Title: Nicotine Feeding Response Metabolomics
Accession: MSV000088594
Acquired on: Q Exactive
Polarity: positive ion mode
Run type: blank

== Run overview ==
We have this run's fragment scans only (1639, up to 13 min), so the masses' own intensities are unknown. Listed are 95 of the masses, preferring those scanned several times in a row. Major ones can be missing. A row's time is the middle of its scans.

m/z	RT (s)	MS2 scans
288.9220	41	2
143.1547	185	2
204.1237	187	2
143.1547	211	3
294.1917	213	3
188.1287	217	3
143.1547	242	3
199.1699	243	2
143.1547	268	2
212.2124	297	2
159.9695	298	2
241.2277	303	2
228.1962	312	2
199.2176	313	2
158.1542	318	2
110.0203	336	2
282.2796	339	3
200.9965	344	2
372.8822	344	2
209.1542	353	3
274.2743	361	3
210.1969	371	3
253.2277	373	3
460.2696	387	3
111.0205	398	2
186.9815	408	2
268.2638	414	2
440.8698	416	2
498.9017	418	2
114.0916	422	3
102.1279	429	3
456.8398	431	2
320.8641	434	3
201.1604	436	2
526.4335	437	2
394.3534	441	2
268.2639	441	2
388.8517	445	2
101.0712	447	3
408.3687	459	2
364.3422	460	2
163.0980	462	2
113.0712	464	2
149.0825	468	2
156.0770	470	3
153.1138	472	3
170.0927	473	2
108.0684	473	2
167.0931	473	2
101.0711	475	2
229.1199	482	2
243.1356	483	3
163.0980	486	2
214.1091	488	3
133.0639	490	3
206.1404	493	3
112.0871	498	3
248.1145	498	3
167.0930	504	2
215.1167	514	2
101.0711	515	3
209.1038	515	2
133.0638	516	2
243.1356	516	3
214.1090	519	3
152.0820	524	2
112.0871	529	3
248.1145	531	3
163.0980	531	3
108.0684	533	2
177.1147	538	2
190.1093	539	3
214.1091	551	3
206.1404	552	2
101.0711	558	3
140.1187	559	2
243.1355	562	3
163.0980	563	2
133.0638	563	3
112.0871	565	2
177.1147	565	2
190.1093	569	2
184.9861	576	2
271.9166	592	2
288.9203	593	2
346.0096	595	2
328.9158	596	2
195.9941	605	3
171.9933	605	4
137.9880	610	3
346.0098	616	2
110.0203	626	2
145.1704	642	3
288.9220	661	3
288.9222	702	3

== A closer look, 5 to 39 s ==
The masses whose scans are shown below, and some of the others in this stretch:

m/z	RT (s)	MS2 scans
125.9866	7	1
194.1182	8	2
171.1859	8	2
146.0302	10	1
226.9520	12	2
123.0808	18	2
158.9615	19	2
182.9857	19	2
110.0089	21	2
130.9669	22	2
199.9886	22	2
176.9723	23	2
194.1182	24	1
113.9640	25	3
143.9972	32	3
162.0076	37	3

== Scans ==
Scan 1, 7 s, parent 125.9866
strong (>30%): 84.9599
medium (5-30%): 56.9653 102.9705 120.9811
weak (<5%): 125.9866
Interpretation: Probably not a sample metabolite as such: calcium adduct ion, CaC3H4NO2+.

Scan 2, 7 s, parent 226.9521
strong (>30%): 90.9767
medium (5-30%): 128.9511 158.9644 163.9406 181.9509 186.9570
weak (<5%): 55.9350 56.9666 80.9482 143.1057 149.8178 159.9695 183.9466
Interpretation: Reads as salt cluster ion.

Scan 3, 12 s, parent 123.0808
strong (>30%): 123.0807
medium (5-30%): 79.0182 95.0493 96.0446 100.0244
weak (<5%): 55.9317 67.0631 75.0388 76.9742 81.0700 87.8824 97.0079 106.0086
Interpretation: C8H11O+; most likely C8H10O as [M+H]+. No structure assigned.

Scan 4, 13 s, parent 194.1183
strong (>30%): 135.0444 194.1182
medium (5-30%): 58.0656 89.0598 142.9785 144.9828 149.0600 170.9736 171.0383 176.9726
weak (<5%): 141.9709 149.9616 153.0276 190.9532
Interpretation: C11H16NO2+; most likely C11H15NO2 as [M+H]+. No structure assigned.
Fragment ions:
  m/z 194.1182 C11H16NO2+ precursor
  m/z 149.0600 C9H9O2+ (loss of C2H7N)
  m/z 135.0444 C8H7O2+ (loss of C3H9N)
  m/z 58.0656 C3H8N+
Ranked candidates for C11H15NO2 [M+H]+:
  Butyl 4-aminobenzoate, CCCCOC(=O)c1ccc(N)cc1, p=0.11
  1,3-Benzodioxolylbutanamine, CCC(N)Cc1ccc2c(c1)OCO2, p=0.03
  not listed, p=0.86

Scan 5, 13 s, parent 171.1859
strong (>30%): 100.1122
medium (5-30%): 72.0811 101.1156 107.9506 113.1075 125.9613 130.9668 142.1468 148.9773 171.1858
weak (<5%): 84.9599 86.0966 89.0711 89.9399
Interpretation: C10H23N2+; most likely C10H22N2 as [M+H]+. No structure assigned.
Fragment ions:
  m/z 171.1858 C10H23N2+ precursor
  m/z 113.1075 C6H13N2+ (loss of C4H10)
  m/z 100.1122 C6H14N+ (loss of C4H9N)
  m/z 86.0966 C5H12N+ (loss of C5H11N)
  m/z 72.0811 C4H10N+ (loss of C6H13N)
Ranked candidates for C10H22N2 [M+H]+:
  N,N,N',N'-tetraethylethene-1,2-diamine, CCN(C=CN(CC)CC)CC, p=0.15
  not listed, p=0.85

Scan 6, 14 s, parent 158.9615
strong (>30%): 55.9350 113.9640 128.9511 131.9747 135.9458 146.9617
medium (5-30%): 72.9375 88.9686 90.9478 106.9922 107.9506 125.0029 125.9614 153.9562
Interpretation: Reads as salt cluster ion.

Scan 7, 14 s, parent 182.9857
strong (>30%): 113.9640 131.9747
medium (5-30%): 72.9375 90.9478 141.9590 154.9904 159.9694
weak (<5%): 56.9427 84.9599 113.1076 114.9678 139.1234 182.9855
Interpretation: Reads as inorganic or metal-containing ion.

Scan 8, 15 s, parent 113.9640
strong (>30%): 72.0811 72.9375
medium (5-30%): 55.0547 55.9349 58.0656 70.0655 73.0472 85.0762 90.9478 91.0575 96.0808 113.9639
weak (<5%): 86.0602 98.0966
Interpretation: Probably not a sample metabolite as such: iron adduct ion, FeC2H4NO+. This scan alone may not settle the call.

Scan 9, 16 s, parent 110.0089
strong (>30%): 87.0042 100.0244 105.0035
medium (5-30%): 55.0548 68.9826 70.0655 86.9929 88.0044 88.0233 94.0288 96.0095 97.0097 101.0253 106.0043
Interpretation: Probably not a sample metabolite as such: magnesium adduct ion, MgC3H4NO2+.

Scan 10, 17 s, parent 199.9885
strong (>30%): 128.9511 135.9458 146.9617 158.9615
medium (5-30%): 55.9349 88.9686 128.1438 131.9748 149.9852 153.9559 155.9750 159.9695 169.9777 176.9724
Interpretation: Reads as inorganic or metal-containing ion.

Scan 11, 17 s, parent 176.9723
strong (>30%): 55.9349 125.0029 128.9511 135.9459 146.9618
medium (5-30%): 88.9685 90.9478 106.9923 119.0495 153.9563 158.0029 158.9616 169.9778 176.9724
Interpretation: Reads as inorganic or metal-containing ion.

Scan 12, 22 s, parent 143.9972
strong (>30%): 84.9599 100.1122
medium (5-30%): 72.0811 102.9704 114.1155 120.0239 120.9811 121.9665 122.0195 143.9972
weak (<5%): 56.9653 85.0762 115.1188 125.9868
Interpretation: Reads as inorganic or metal-containing ion. This scan alone may not settle the call.

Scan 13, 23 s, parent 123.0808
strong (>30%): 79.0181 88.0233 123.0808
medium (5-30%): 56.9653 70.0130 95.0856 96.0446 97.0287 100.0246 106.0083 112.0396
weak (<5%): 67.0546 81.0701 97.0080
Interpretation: C8H11O+; most likely C8H10O as [M+H]+. No structure assigned.

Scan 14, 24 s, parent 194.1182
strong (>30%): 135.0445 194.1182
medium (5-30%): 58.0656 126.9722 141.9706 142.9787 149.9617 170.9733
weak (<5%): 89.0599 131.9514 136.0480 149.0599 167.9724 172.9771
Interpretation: Ion formula probably C11H16NO2+.
Fragment ions:
  m/z 194.1182 C11H16NO2+ precursor
  m/z 149.0599 C9H9O2+ (loss of C2H7N)
  m/z 135.0445 C8H7O2+ (loss of C3H9N)
  m/z 58.0656 C3H8N+
Ranked candidates for C11H16NO2 [M]+:
  (3-carboxyphenyl)methyl-trimethylazanium, C[N+](C)(C)Cc1cccc(C(=O)O)c1, p=0.47
  (4-carboxyphenyl)methyl-trimethylazanium, C[N+](C)(C)Cc1ccc(C(=O)O)cc1, p=0.05
  not listed, p=0.48

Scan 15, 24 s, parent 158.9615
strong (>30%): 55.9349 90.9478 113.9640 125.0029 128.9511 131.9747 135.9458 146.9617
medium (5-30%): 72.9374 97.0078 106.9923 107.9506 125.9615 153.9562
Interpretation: Reads as salt cluster ion.

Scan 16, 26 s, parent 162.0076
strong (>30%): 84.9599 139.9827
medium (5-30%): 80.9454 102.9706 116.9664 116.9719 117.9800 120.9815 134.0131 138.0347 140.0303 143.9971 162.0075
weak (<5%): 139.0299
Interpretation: Reads as inorganic or metal-containing ion.

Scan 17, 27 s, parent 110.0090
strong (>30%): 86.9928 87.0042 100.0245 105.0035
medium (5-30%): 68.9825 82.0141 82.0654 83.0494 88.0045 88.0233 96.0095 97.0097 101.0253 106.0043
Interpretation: Probably not a sample metabolite as such: magnesium adduct ion, MgC3H4NO2+.

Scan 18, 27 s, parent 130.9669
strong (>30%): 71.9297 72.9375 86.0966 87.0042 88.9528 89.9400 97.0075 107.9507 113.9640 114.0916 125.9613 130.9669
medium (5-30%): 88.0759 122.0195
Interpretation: Probably not a sample metabolite as such: iron adduct ion, FeC2H5NO2+.

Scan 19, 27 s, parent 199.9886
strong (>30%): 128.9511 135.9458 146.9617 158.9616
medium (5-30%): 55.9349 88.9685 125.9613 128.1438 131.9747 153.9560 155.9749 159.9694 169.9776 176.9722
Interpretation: Reads as inorganic or metal-containing ion.

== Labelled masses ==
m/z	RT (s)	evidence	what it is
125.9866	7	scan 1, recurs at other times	probably a calcium adduct ion (perhaps background, or a peak's tail)
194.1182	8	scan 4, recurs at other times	probably C11H15NO2 [M+H]+ (perhaps background, or a peak's tail)
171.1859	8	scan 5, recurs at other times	probably C10H22N2 [M+H]+ (perhaps background, or a peak's tail)
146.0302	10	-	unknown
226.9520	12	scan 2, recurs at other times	probably a salt cluster ion (perhaps background, or a peak's tail)
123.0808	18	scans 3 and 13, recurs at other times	probably C8H10O [M+H]+ (perhaps background, or a peak's tail)
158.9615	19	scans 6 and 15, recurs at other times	probably a salt cluster ion (perhaps background, or a peak's tail)
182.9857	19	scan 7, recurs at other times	probably an inorganic or metal-containing ion (perhaps background, or a peak's tail)
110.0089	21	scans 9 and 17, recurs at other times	probably a magnesium adduct ion (perhaps background, or a peak's tail)
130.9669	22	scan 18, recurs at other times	probably an iron adduct ion (perhaps background, or a peak's tail)
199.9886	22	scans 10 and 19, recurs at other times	probably an inorganic or metal-containing ion (perhaps background, or a peak's tail)
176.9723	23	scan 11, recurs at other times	probably an inorganic or metal-containing ion (perhaps background, or a peak's tail)
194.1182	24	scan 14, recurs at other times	tentatively C11H16NO2+ (perhaps background, or a peak's tail)
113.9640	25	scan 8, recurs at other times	probably an iron adduct ion (perhaps background, or a peak's tail)
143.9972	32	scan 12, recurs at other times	probably an inorganic or metal-containing ion (perhaps background, or a peak's tail)
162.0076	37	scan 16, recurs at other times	probably an inorganic or metal-containing ion (perhaps background, or a peak's tail)